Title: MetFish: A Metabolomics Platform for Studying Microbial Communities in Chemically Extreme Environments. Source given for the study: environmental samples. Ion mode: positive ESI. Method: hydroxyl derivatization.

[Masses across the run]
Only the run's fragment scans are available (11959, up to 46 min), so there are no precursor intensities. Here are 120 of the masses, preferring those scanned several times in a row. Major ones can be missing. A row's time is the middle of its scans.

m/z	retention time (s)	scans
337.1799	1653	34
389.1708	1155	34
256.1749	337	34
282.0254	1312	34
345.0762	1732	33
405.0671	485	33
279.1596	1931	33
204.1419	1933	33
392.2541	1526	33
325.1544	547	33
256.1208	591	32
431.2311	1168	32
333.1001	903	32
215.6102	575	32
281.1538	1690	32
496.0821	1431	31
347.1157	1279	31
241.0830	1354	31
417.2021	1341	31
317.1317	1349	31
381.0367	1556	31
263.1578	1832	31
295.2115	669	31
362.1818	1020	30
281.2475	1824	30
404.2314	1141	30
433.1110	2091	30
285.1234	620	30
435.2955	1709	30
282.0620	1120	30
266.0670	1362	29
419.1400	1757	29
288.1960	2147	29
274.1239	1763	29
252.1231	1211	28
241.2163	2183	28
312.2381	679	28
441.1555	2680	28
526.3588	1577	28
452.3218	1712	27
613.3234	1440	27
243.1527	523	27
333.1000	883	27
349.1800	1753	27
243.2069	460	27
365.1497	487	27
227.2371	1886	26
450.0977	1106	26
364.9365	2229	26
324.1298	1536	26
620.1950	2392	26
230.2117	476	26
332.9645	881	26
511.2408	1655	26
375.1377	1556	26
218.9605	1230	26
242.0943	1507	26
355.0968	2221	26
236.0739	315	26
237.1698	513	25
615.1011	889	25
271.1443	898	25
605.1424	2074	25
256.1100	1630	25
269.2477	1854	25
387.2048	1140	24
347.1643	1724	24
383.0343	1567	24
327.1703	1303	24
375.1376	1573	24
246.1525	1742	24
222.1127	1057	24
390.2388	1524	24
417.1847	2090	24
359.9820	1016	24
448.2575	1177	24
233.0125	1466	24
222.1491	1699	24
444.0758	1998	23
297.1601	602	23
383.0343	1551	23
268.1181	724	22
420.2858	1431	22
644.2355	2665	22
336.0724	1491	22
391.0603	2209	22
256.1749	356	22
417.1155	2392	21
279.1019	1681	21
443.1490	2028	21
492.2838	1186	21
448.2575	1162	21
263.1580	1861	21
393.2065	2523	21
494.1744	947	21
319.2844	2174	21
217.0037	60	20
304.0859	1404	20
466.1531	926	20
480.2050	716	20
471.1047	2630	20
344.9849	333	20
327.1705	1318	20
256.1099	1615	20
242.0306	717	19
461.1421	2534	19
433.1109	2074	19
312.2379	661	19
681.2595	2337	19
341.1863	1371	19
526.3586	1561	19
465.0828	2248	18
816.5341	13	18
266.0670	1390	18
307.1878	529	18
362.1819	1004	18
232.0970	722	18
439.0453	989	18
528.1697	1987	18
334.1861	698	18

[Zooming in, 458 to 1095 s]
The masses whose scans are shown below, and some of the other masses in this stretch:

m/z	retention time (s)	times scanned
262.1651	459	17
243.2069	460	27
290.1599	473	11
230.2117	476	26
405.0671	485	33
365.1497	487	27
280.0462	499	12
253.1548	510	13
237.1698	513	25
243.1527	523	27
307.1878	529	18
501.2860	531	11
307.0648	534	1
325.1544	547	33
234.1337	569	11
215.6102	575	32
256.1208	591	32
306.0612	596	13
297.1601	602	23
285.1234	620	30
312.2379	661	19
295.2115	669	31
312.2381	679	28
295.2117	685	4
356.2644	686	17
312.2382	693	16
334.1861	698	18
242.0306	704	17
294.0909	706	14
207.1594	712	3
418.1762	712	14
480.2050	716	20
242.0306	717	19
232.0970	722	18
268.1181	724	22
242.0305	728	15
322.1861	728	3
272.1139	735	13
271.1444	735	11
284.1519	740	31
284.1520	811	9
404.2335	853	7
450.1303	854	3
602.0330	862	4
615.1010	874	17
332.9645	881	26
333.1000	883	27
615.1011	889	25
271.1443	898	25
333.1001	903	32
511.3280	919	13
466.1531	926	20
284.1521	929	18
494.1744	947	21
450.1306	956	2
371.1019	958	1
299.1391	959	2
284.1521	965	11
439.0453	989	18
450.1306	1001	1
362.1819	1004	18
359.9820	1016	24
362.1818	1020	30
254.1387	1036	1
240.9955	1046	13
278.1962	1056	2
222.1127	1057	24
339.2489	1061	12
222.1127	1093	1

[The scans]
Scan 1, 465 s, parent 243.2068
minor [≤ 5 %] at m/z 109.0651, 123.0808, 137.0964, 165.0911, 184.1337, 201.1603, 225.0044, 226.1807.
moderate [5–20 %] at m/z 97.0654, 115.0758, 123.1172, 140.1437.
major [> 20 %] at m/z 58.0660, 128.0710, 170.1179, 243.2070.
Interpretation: Tentative composition C13H27N2O2+. (p = 0.69).
Peak formulas, by exact mass:
- 243.2070 = precursor
- 184.1337 = C10H18NO2+ (loss of C3H9N)
- 170.1179 = C9H16NO2+ (loss of C4H11N)
- 140.1437 = C9H18N+ (loss of C4H9NO2)
- 128.0710 = C6H10NO2+ (loss of C7H17N)
- 123.1172 = C9H15+ (loss of C4H12N2O2)
- 115.0758 = C6H11O2+ (loss of C7H16N2)
- 97.0654 = C6H9O+ (loss of C7H18N2O)
- 58.0660 = C3H8N+ (loss of C10H19NO2)
Structure candidates for C13H26N2O2 [M+H]+, most likely first:
- propan-2-yl N-(2,2,6,6-tetramethylpiperidin-4-yl)carbamate, CC(C)OC(=O)NC1CC(C)(C)NC(C)(C)C1 0.25
- CCCOC(=O)NC1CC(C)(C)NC(C)(C)C1 (in silico) 0.03
- none of these 0.72

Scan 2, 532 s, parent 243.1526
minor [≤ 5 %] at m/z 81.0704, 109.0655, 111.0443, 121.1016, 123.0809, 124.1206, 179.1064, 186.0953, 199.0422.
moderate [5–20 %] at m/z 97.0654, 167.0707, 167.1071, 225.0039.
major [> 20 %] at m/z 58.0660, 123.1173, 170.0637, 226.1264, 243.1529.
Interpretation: Ion C12H23N2OS+, likely [M+H]+ of C12H22N2OS; structure open. (p = 0.88).
Peak formulas, by exact mass:
- 243.1529 = precursor
- 226.1264 = C12H20NOS+ (loss of NH3)
- 186.0953 = C9H16NOS+ (loss of C3H7N)
- 170.0637 = C8H12NOS+ (loss of C4H11N)
- 123.1173 = C9H15+ (loss of C3H8N2OS)
- 123.0809 = C8H11O+ (loss of C4H12N2S)
- 97.0654 = C6H9O+ (loss of C6H14N2S)
- 58.0660 = C3H8N+ (loss of C9H15NOS)

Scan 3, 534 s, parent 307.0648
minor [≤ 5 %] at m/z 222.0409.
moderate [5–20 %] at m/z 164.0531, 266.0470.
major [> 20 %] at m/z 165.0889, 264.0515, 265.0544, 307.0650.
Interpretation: Candidate ion formulas, none certain: C16H11N4OS+ 0.34. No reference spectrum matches.

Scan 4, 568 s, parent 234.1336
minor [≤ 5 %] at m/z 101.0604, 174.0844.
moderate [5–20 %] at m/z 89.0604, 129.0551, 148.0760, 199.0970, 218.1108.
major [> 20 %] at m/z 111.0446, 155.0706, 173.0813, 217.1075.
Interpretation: Ion formula C10H20NO5+; adduct and structure open. A better scan would help confirm this. (p = 0.95).
Peak formulas, by exact mass:
- 217.1075 = C10H17O5+ (loss of NH3)
- 199.0970 = C10H15O4+ (loss of H2O + NH3)
- 173.0813 = C8H13O4+ (loss of C2H7NO)
- 155.0706 = C8H11O3+
- 129.0551 = C6H9O3+ (loss of C4H11NO2)
- 111.0446 = C6H7O2+
- 89.0604 = C4H9O2+ (loss of C6H11NO3)

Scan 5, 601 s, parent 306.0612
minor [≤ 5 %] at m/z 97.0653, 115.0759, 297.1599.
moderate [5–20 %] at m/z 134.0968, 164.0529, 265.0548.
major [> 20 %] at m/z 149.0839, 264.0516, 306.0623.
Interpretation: Precursor loses C2H2O to 264.0516. Candidate ion formulas, none certain: C15H16NO2S2+ 0.48; C12H13NNaO7+ 0.08. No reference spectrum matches.

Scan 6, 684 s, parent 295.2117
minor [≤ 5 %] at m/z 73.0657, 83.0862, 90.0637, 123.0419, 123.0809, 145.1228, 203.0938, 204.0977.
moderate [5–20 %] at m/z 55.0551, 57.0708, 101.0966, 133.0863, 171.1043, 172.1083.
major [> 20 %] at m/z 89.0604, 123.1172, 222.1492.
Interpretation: Tentatively 2-[2-[2-[2-(2-butoxyethoxy)ethoxy]ethoxy]ethoxy]ethanol, CCCCOCCOCCOCCOCCOCCO or a related isomer (C14H30O6, [M+H]+). (p = 0.51). Likely class: Organooxygen compounds.
Peak formulas, by exact mass:
- 145.1228 = C8H17O2+ (loss of C6H14O4)
- 133.0863 = C6H13O3+ (loss of C8H18O3)
- 123.1172 = C9H15+
- 101.0966 = C6H13O+ (loss of C8H18O5)
- 89.0604 = C4H9O2+
- 83.0862 = C6H11+
- 73.0657 = C4H9O+
- 57.0708 = C4H9+
- 55.0551 = C4H7+
Structure candidates for C14H30O6 [M+H]+, most likely first:
- 2-[2-[2-[2-(2-butoxyethoxy)ethoxy]ethoxy]ethoxy]ethanol, CCCCOCCOCCOCCOCCOCCO 0.43
- none of these 0.57

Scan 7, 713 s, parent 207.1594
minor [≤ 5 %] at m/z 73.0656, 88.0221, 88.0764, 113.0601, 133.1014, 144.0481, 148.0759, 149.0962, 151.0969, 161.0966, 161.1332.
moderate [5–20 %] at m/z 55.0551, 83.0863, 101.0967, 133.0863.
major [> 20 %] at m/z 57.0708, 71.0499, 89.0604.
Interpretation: Tentatively Triethylene glycol monobutyl ether, CCCCOCCOCCOCCO or a related isomer (C10H22O4, [M+H]+). (p = 0.67). Likely class: Organooxygen compounds.
Peak formulas, by exact mass:
- 151.0969 = C6H15O4+ (loss of C4H8)
- 133.0863 = C6H13O3+ (loss of C4H10O)
- 101.0967 = C6H13O+ (loss of C4H10O3)
- 89.0604 = C4H9O2+ (loss of C6H14O2)
- 83.0863 = C6H11+
- 73.0656 = C4H9O+ (loss of C6H14O3)
- 71.0499 = C4H7O+
- 57.0708 = C4H9+ (loss of C6H14O4)
- 55.0551 = C4H7+
Structure candidates for C10H22O4 [M+H]+, most likely first:
- Triethylene glycol monobutyl ether, CCCCOCCOCCOCCO 0.35
- none of these 0.65

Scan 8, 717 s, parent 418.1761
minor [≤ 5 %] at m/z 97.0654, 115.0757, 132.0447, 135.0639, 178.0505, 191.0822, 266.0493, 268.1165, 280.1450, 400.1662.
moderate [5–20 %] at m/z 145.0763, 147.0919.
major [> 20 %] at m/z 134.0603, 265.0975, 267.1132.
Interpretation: Ion C24H24N3O4+, likely [M+H]+ of C24H23N3O4; structure open. (p = 0.84).
Peak formulas, by exact mass:
- 400.1662 = C24H22N3O3+ (loss of H2O)
- 267.1132 = C16H15N2O2+ (loss of C8H9NO2)
- 265.0975 = C16H13N2O2+ (loss of C8H11NO2)
- 147.0919 = C9H11N2+
- 145.0763 = C9H9N2+
- 134.0603 = C8H8NO+

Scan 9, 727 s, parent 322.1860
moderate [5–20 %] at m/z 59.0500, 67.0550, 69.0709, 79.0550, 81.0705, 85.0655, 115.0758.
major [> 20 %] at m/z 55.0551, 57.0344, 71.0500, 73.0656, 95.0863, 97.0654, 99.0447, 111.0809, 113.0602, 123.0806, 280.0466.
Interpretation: Tentative composition C14H28NO7+. (p = 0.82).
Peak formulas, by exact mass:
- 123.0806 = C8H11O+
- 115.0758 = C6H11O2+
- 113.0602 = C6H9O2+
- 111.0809 = C7H11O+
- 99.0447 = C5H7O2+
- 97.0654 = C6H9O+
- 95.0863 = C7H11+
- 85.0655 = C5H9O+
- 81.0705 = C6H9+
- 79.0550 = C6H7+
- 73.0656 = C4H9O+
- 71.0500 = C4H7O+
- 69.0709 = C5H9+
- 67.0550 = C5H7+
- 59.0500 = C3H7O+
- 57.0344 = C3H5O+
- 55.0551 = C4H7+

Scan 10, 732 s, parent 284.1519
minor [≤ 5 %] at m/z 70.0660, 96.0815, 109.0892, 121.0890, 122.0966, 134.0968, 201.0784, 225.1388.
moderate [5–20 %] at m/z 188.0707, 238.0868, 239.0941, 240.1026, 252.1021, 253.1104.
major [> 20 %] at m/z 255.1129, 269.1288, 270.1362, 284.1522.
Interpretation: Tentative composition C15H18N5O+. (p = 0.64).
Peak formulas, by exact mass:
- 284.1522 = precursor
- 270.1362 = C14H16N5O+ (loss of CH2)
- 253.1104 = C14H13N4O+ (loss of CH5N)
- 239.0941 = C13H11N4O+ (loss of C2H7N)
- 96.0815 = C6H10N+ (loss of C9H8N4O)
- 70.0660 = C4H8N+

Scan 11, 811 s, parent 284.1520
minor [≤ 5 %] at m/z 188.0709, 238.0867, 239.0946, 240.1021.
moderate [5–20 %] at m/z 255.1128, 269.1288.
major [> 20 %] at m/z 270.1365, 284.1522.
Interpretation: Candidate ion formulas, none certain: C14H23ClN3O+ 0.31. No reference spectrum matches.

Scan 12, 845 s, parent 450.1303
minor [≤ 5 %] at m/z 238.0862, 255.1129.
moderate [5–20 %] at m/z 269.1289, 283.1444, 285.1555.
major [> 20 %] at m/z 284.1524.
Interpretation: Candidate ion formulas, none certain: C20H24N3O7S+ 0.09; C24H24N3O2S2+ 0.08. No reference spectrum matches.

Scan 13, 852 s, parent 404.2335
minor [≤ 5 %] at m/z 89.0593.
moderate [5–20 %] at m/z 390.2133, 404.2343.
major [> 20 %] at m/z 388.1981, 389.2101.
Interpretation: Tentative composition C25H30N3O2+. (p = 0.61)

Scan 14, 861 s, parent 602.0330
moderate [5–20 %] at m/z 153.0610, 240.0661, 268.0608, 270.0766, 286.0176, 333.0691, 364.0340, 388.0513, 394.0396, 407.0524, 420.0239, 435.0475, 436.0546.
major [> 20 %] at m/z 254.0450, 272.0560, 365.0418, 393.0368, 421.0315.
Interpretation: Candidate ion formulas, none certain: C15H24NO20S2+ 0.34. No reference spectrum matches.

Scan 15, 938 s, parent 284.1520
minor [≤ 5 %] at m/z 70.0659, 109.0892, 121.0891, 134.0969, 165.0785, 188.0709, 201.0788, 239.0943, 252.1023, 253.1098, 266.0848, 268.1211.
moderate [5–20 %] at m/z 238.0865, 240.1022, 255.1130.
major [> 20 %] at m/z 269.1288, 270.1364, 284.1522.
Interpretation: Tentative composition C15H18N5O+. (p = 0.64).
Peak formulas, by exact mass:
- 284.1522 = precursor
- 270.1364 = C14H16N5O+ (loss of CH2)
- 253.1098 = C14H13N4O+ (loss of CH5N)
- 239.0943 = C13H11N4O+ (loss of C2H7N)

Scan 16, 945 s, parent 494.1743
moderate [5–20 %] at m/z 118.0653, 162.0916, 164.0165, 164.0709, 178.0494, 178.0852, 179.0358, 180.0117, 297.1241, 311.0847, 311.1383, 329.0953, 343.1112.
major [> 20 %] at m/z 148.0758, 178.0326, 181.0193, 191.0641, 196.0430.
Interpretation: Ion C26H28N3O5S+, likely [M+H]+ of C26H27N3O5S; structure open. (p = 0.75).
Peak formulas, by exact mass:
- 311.1383 = C18H19N2O3+ (loss of C8H9NO2S)
- 297.1241 = C17H17N2O3+ (loss of C9H11NO2S)
- 196.0430 = C9H10NO2S+
- 191.0641 = C10H11N2S+
- 180.0117 = C8H6NO2S+
- 178.0494 = C9H8NO3+
- 178.0326 = C9H8NOS+
- 164.0709 = C9H10NO2+
- 164.0165 = C8H6NOS+
- 162.0916 = C10H12NO+
- 148.0758 = C9H10NO+
- 118.0653 = C8H8N+

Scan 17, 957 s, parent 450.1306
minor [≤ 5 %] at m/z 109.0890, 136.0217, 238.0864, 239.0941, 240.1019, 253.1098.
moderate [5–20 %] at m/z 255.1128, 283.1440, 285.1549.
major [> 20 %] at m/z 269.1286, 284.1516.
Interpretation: Candidate ion formulas, none certain: C20H24N3O7S+ 0.14. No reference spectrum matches.

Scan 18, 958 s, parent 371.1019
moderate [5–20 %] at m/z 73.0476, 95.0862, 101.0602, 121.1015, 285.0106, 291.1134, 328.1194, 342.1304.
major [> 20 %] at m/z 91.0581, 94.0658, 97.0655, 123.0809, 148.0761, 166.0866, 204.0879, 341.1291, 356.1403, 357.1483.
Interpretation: Tentative composition C17H20N2NaO4S+. This ion alone may not settle the call. (p = 0.74).
Peak formulas, by exact mass:
- 166.0866 = C9H12NO2+
- 148.0761 = C9H10NO+
- 123.0809 = C8H11O+
- 121.1015 = C9H13+
- 101.0602 = C5H9O2+
- 97.0655 = C6H9O+
- 95.0862 = C7H11+
- 94.0658 = C6H8N+
- 91.0581 = C4H11S+

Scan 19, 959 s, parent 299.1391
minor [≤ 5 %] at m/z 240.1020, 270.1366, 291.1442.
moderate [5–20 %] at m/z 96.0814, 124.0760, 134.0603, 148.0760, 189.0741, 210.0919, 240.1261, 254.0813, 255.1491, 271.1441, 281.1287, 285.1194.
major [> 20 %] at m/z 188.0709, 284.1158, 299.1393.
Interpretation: Ion C17H19N2O3+, likely [M+H]+ of C17H18N2O3; structure open. (p = 0.75).
Peak formulas, by exact mass:
- 299.1393 = precursor
- 281.1287 = C17H17N2O2+ (loss of H2O)
- 271.1441 = C16H19N2O2+ (loss of CO)
- 255.1491 = C16H19N2O+ (loss of CO2)
- 254.0813 = C15H12NO3+ (loss of C2H7N)
- 240.1020 = C15H14NO2+ (loss of C2H5NO)
- 210.0919 = C14H12NO+ (loss of C3H7NO2)
- 188.0709 = C11H10NO2+ (loss of C6H9NO)
- 148.0760 = C9H10NO+ (loss of C8H9NO2)
- 134.0603 = C8H8NO+ (loss of C9H11NO2)
- 124.0760 = C7H10NO+ (loss of C10H9NO2)
- 96.0814 = C6H10N+

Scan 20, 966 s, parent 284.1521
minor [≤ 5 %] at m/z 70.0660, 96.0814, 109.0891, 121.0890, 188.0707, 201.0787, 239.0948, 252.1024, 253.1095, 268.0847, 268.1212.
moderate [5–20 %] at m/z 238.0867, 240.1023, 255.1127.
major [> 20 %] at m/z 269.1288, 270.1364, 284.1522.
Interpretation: Tentative composition C15H18N5O+. (p = 0.64).
Peak formulas, by exact mass:
- 284.1522 = precursor
- 270.1364 = C14H16N5O+ (loss of CH2)
- 268.1212 = C14H14N5O+ (loss of CH4)
- 253.1095 = C14H13N4O+ (loss of CH5N)
- 239.0948 = C13H11N4O+ (loss of C2H7N)

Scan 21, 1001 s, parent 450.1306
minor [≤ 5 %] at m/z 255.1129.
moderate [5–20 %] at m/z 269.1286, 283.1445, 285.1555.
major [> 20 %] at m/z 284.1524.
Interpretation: Candidate ion formulas, none certain: C20H24N3O7S+ 0.13. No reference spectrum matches.

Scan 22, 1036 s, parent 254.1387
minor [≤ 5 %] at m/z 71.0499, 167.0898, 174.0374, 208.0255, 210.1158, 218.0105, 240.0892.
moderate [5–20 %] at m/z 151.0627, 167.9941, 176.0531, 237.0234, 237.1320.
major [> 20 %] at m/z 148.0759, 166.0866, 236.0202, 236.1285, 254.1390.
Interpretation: Ion C13H20NO4+, likely [M+H]+ of C13H19NO4; structure open. (p = 0.95). Likely class: Benzene and substituted derivatives.
Peak formulas, by exact mass:
- 254.1390 = precursor
- 236.1285 = C13H18NO3+ (loss of H2O)
- 166.0866 = C9H12NO2+ (loss of C4H8O2)
- 148.0759 = C9H10NO+ (loss of C4H10O3)

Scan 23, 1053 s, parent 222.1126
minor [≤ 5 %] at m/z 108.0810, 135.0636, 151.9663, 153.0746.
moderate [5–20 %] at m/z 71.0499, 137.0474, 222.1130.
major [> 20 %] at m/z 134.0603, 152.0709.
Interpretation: Ion C12H16NO3+, likely [M+H]+ of C12H15NO3; structure open. (p = 0.99). Likely class: Benzene and substituted derivatives.
Peak formulas, by exact mass:
- 222.1130 = precursor
- 152.0709 = C8H10NO2+ (loss of C4H6O)
- 134.0603 = C8H8NO+ (loss of C4H8O2)
- 71.0499 = C4H7O+ (loss of C8H9NO2)
Structure candidates for C12H15NO3 [M+H]+, most likely first:
- CNc1ccc(C(=O)OCC=CCO)cc1 (in silico) 0.09
- oxolan-3-yl 4-(methylamino)benzoate, CNc1ccc(C(=O)OC2CCOC2)cc1 0.05
- none of these 0.86

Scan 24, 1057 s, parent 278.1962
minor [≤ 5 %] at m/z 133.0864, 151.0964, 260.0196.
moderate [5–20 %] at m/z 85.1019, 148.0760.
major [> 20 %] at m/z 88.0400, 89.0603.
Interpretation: Ion C13H28NO5+, likely [M+H]+ of C13H27NO5; structure open. (p = 0.94). Likely class: Carboxylic acids and derivatives.
Peak formulas, by exact mass:
- 148.0760 = C9H10NO+
- 89.0603 = C4H9O2+ (loss of C9H19NO3)
- 88.0400 = C3H6NO2+ (loss of C10H22O3)
- 85.1019 = C6H13+ (loss of C7H15NO5)
Structure candidates for C13H27NO5 [M+H]+, most likely first:
- CCCCCCOCCOCCOCCOC(N)=O (in silico) 0.20
- none of these 0.80

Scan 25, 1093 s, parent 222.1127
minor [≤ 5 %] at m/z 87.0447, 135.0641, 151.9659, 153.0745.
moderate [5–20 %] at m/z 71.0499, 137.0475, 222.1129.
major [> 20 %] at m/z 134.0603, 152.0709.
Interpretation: Ion C12H16NO3+, likely [M+H]+ of C12H15NO3; structure open. (p = 0.99). Likely class: Benzene and substituted derivatives.
Peak formulas, by exact mass:
- 222.1129 = precursor
- 152.0709 = C8H10NO2+ (loss of C4H6O)
- 134.0603 = C8H8NO+ (loss of C4H8O2)
- 87.0447 = C4H7O2+ (loss of C8H9NO)
- 71.0499 = C4H7O+ (loss of C8H9NO2)
Structure candidates for C12H15NO3 [M+H]+, most likely first:
- CNc1ccc(C(=O)OCC=CCO)cc1 (in silico) 0.09
- oxolan-3-yl 4-(methylamino)benzoate, CNc1ccc(C(=O)OC2CCOC2)cc1 0.05
- none of these 0.86

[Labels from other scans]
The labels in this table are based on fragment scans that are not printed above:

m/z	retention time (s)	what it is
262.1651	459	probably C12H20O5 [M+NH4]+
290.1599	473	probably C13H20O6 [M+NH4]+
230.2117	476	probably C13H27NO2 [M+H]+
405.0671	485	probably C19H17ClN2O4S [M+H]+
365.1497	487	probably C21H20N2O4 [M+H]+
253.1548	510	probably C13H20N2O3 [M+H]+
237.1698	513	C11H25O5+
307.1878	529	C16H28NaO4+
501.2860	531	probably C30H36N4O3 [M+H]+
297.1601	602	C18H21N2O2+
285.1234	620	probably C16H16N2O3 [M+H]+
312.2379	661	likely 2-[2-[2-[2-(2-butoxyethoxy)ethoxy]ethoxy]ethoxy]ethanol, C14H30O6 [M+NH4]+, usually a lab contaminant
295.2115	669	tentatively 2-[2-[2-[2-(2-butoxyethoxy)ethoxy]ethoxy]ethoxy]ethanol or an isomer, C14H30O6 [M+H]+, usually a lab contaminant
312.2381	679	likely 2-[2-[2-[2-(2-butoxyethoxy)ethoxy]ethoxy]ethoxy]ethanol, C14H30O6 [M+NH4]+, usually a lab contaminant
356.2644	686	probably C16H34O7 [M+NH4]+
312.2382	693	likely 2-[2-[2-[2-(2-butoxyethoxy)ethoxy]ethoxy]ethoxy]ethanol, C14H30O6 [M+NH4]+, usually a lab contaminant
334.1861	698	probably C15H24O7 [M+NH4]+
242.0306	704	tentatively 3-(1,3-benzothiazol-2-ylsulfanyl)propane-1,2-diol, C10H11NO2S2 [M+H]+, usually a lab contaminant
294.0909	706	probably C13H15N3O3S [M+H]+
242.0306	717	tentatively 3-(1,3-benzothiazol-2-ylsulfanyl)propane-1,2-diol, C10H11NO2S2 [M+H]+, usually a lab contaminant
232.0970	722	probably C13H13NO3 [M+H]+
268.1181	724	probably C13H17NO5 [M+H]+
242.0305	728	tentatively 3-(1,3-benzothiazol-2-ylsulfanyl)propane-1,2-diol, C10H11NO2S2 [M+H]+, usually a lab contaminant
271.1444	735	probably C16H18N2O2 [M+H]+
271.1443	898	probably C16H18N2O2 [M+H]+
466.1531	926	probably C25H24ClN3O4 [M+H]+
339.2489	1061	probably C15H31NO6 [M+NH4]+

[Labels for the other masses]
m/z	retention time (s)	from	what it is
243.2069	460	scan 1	tentatively C13H27N2O2+
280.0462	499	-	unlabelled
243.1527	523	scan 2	probably C12H22N2OS [M+H]+
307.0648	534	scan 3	unlabelled
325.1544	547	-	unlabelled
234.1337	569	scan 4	probably C10H20NO5+
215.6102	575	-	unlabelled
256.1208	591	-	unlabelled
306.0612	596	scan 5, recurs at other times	unlabelled (perhaps background, or a peak's tail)
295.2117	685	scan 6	tentatively 2-[2-[2-[2-(2-butoxyethoxy)ethoxy]ethoxy]ethoxy]ethanol or an isomer, C14H30O6 [M+H]+, usually a lab contaminant
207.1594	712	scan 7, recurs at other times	tentatively Triethylene glycol monobutyl ether or an isomer, C10H22O4 [M+H]+, usually a lab contaminant (perhaps background, or a peak's tail)
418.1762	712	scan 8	probably C24H23N3O4 [M+H]+
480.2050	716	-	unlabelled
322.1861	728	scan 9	tentatively C14H28NO7+
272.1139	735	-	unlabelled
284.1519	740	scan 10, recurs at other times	tentatively C15H18N5O+ (perhaps background, or a peak's tail)
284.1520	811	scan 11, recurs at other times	unlabelled (perhaps background, or a peak's tail)
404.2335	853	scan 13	tentatively C25H30N3O2+
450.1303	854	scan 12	unlabelled
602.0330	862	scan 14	unlabelled
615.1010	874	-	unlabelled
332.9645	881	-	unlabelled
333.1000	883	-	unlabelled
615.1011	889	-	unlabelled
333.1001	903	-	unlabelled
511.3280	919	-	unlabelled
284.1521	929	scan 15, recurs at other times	tentatively C15H18N5O+ (perhaps background, or a peak's tail)
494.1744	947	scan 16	probably C26H27N3O5S [M+H]+
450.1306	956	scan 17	unlabelled
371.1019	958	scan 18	tentatively C17H20N2NaO4S+
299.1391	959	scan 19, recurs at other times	probably C17H18N2O3 [M+H]+ (perhaps background, or a peak's tail)
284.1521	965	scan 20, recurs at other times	tentatively C15H18N5O+ (perhaps background, or a peak's tail)
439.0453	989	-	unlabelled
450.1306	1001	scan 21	unlabelled
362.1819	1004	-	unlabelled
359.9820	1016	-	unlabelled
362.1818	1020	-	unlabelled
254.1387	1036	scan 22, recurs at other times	probably C13H19NO4 [M+H]+ (perhaps background, or a peak's tail)
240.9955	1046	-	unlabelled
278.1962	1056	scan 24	probably C13H27NO5 [M+H]+
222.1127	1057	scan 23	probably C12H15NO3 [M+H]+
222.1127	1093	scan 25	probably C12H15NO3 [M+H]+